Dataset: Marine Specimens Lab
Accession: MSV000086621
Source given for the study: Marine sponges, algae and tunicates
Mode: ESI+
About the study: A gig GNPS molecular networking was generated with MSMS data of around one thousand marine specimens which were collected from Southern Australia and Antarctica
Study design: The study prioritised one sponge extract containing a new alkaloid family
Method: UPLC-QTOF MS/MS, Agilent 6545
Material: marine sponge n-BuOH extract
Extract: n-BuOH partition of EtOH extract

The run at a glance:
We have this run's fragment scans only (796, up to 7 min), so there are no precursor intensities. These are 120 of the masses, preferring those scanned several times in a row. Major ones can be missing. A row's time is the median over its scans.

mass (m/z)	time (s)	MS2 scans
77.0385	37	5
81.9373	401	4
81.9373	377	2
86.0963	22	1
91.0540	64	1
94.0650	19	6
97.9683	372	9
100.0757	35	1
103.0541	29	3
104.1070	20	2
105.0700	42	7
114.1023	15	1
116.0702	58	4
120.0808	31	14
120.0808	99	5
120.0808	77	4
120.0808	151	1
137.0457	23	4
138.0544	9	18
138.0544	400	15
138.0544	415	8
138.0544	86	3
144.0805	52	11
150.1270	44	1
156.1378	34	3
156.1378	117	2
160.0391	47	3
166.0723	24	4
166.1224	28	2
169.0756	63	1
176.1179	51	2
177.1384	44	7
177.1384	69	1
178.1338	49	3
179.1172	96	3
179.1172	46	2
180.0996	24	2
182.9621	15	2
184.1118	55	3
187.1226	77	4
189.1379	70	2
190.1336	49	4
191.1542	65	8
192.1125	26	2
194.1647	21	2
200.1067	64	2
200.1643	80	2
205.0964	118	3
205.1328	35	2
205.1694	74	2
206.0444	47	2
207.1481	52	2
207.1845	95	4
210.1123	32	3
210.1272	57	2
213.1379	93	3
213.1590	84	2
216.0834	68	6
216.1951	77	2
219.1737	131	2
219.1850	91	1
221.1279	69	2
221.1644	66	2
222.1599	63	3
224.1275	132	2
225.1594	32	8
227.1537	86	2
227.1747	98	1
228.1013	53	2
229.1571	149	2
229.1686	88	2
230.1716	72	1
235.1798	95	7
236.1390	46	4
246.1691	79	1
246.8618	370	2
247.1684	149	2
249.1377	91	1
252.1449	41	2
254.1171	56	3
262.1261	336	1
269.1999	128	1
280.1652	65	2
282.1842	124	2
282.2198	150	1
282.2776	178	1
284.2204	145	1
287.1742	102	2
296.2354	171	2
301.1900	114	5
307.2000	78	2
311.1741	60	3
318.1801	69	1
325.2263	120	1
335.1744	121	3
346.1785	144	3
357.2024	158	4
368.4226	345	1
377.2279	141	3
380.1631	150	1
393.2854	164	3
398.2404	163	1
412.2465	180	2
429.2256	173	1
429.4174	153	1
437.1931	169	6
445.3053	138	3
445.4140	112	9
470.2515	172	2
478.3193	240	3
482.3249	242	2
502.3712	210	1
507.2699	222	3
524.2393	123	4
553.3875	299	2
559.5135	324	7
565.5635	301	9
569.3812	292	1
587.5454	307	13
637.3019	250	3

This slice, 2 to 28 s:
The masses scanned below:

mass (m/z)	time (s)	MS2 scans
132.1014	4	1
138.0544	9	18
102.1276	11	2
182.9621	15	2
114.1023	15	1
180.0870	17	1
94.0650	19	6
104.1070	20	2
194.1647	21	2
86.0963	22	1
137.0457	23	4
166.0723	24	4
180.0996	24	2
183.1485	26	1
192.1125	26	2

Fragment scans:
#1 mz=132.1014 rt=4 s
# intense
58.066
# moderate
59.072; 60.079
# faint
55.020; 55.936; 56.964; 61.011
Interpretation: Ion formula C6H14NO2+; adduct and structure open. A better scan would help confirm this.
Possible structures (probability):
- Alanine betaine, CC(C(=O)[O-])[N+](C)(C)C as [M+H]+, p=0.26
- (2-methoxy-2-oxoethyl)-trimethylazanium, COC(=O)C[N+](C)(C)C as [M]+, p=0.05
- Beta-alanine betaine, C[N+](C)(C)CCC(=O)[O-] as [M+H]+, p=0.04
- (3-hydroxy-2-oxopropyl)-trimethylazanium, C[N+](C)(C)CC(=O)CO as [M]+, p=0.03
- not listed, p=0.62
Peaks:
- 58.066 = C3H8N+ (C3H6O2 lost)

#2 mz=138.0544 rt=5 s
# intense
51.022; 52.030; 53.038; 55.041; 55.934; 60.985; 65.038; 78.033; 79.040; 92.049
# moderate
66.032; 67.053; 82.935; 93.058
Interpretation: Ion formula C7H8NO2+; adduct and structure open.
Peaks:
- 51.022 = C4H3+ (C3H5NO2 lost)
- 53.038 = C4H5+ (C3H3NO2 lost)
- 65.038 = C5H5+ (C2H3NO2 lost)
- 67.053 = C5H7+ (C2HNO2 lost)
- 78.033 = C5H4N+ (C2H4O2 lost)
- 92.049 = C6H6N+ (CH2O2 lost)

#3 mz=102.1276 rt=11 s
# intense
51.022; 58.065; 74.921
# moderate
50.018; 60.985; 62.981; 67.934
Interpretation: Likely formula C6H15N ([M+H]+, ion C6H16N+).

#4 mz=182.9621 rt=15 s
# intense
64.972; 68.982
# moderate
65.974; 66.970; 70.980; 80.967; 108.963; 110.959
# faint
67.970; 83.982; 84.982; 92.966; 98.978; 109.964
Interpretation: Reads as inorganic or metal-containing ion.

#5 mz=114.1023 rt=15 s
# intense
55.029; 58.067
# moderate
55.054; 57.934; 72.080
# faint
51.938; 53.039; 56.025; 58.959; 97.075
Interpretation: Likely formula C5H11N3 ([M+H]+, ion C5H12N3+).
Possible structures for C5H11N3 [M+H]+ (probability):
- N#CNCCCCN (in silico), p=0.11
- pyrrolidine-1-carboximidamide, N=C(N)N1CCCC1, p=0.10
- not listed, p=0.79
Peaks:
- 53.039 = C4H5+ (CH7N3 lost)
- 55.029 = C2H3N2+ (C3H9N lost)
- 55.054 = C4H7+ (CH5N3 lost)
- 72.080 = C4H10N+ (CH2N2 lost)

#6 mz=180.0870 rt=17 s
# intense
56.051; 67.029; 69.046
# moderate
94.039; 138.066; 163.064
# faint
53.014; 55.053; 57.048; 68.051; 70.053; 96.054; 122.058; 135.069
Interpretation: Ion formula C7H10N5O+; adduct and structure open.
Possible structures for C7H10N5O [M+H]+ (probability):
- 2-amino-8,9-dimethyl-1,7-dihydropurin-9-ium-6-one, Cc1[nH]c2c(=O)[nH]c(N)nc2[n+]1C, p=0.33
- not listed, p=0.67
Peaks:
- 53.014 = C2HN2+
- 55.053 = C4H7+
- 56.051 = C3H6N+
- 67.029 = C3H3N2+
- 68.051 = C4H6N+
- 69.046 = C3H5N2+
- 94.039 = C4H4N3+ (C3H6N2O lost)
- 138.066 = C6H8N3O+ (CH2N2 lost)

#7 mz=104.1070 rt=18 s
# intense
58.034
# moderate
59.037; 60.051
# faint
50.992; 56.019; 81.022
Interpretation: Ion formula C5H14NO+; adduct and structure open. A better scan would help confirm this. Much of the strong signal is not assigned to this ion.

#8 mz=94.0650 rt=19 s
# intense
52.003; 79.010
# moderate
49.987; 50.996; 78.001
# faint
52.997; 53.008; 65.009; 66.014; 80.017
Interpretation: Ion formula C6H8N+; adduct and structure open. Much of the strong signal is not assigned to this ion.

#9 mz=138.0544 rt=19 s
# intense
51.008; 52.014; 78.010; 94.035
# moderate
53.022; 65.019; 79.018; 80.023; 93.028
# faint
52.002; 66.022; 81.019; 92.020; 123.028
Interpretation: Ion formula C7H8NO2+; adduct and structure open. Much of the strong signal is not assigned to this ion.

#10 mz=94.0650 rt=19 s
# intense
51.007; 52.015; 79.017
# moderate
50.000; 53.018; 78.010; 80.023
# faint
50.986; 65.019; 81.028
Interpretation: Ion formula C6H8N+; adduct and structure open. Much of the strong signal is not assigned to this ion.

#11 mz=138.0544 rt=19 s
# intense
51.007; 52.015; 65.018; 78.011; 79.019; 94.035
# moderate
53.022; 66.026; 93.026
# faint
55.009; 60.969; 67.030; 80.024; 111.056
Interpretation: Ion formula C7H8NO2+; adduct and structure open. Much of the strong signal is not assigned to this ion.

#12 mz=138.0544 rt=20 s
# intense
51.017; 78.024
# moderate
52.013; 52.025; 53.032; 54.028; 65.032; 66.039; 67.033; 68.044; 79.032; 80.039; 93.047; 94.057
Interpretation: Ion formula C7H8NO2+; adduct and structure open. Much of the strong signal is not assigned to this ion.

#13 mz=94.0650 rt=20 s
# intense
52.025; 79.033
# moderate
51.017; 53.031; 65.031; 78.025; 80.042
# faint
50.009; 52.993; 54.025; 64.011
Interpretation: Ion formula C6H8N+; adduct and structure open. Much of the strong signal is not assigned to this ion.

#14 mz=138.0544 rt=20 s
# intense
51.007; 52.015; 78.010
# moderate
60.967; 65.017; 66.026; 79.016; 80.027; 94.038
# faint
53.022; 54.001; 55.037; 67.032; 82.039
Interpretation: Ion formula C7H8NO2+; adduct and structure open. Much of the strong signal is not assigned to this ion.

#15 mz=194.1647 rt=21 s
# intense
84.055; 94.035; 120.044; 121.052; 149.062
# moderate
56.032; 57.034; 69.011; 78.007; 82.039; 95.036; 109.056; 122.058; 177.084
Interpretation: Ion formula probably C11H20N3+. A better scan would help confirm this. Much of the strong signal is not assigned to this ion.

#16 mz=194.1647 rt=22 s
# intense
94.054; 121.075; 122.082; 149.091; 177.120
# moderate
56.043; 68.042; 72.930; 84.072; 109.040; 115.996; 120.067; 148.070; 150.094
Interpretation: Ion formula probably C11H20N3+. A better scan would help confirm this. Much of the strong signal is not assigned to this ion.

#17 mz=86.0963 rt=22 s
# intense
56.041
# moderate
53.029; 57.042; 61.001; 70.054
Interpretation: Ion formula probably C5H12N+. Much of the strong signal is not assigned to this ion.

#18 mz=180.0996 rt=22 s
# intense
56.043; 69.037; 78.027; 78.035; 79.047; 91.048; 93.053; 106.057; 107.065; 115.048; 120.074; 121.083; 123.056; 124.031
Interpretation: Ion formula C10H14NO2+; adduct and structure open. A better scan would help confirm this. Much of the strong signal is not assigned to this ion.

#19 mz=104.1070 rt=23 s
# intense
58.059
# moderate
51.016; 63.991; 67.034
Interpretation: Ion formula probably C5H14NO+. A better scan would help confirm this. Much of the strong signal is not assigned to this ion.

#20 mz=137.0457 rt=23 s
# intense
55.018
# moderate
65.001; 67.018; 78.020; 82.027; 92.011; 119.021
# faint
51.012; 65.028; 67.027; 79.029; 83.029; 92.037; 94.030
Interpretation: Likely formula C5H4N4O ([M+H]+, ion C5H5N4O+).
Peaks:
- 55.018 = C3H3O+ (C2H2N4 lost)
- 79.029 = C4H3N2+ (CH2N2O lost)

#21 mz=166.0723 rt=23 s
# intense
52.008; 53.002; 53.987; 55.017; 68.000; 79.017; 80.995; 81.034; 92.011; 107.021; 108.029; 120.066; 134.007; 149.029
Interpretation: Ion formula probably C6H8N5O+. A better scan would help confirm this. Much of the strong signal is not assigned to this ion.

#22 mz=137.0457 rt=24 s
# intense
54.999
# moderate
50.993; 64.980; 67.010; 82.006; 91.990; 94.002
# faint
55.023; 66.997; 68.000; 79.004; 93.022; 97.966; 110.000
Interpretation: Ion formula C5H5N4O+; adduct and structure open. A better scan would help confirm this. Much of the strong signal is not assigned to this ion.

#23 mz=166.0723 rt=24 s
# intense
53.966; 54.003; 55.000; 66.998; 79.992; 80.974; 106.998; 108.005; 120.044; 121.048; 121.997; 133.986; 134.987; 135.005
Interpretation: Ion formula C6H8N5O+; adduct and structure open. A better scan would help confirm this. Much of the strong signal is not assigned to this ion.

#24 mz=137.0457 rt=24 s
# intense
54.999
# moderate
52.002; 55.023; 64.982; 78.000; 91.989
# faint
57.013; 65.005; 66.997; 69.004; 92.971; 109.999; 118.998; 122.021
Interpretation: Ion formula probably C5H5N4O+. Much of the strong signal is not assigned to this ion.

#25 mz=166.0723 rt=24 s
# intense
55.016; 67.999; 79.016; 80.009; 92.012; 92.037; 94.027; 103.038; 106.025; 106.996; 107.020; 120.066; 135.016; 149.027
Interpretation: Ion formula probably C6H8N5O+. A better scan would help confirm this. Much of the strong signal is not assigned to this ion.

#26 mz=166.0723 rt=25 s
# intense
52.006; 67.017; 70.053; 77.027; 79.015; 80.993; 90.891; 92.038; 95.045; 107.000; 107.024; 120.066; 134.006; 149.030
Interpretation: Ion formula probably C6H8N5O+. A better scan would help confirm this.

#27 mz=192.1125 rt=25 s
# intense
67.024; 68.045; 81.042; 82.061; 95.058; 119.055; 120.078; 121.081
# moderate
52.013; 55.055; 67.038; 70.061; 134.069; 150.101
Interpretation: Neutral losses: C2H2O to 150.101. By mass alone: 55.055 C4H7+.

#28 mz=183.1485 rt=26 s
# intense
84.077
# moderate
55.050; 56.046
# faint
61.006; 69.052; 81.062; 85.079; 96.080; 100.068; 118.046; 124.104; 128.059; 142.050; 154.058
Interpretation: Ion formula probably C10H19N2O+. This ion alone may not settle the call. Much of the strong signal is not assigned to this ion.

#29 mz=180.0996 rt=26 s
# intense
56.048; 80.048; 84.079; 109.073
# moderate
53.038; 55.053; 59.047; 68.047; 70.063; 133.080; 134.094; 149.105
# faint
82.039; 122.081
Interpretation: Ion formula C10H14NO2+; adduct and structure open. A better scan would help confirm this. Much of the strong signal is not assigned to this ion.

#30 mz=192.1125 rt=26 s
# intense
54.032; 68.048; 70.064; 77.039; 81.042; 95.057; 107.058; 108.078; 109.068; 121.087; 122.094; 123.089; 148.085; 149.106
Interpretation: Neutral losses: HNCO to 149.106. By mass alone: 77.039 C6H5+, 70.064 C4H8N+. Often a marker: 70.064 (proline immonium); isomers are possible.

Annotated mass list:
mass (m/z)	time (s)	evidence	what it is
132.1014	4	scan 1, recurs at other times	probably C6H14NO2+ (perhaps background, or a peak's tail)
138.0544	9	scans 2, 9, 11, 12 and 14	C7H8NO2+
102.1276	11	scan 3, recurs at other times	probably C6H15N [M+H]+ (perhaps background, or a peak's tail)
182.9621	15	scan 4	probably an inorganic or metal-containing ion
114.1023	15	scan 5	probably C5H11N3 [M+H]+
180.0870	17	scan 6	C7H10N5O+
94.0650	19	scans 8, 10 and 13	probably C6H8N+ (the spectrum may be mixed)
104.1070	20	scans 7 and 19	probably C5H14NO+ (the spectrum may be mixed)
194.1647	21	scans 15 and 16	tentatively C11H20N3+ (the spectrum may be mixed)
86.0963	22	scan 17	tentatively C5H12N+ (the spectrum may be mixed)
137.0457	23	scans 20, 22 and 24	probably C5H4N4O [M+H]+
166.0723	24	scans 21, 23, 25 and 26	tentatively C6H8N5O+ (the spectrum may be mixed)
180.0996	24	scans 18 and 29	probably C10H14NO2+ (the spectrum may be mixed)
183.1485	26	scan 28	tentatively C10H19N2O+ (the spectrum may be mixed)
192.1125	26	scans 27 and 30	unknown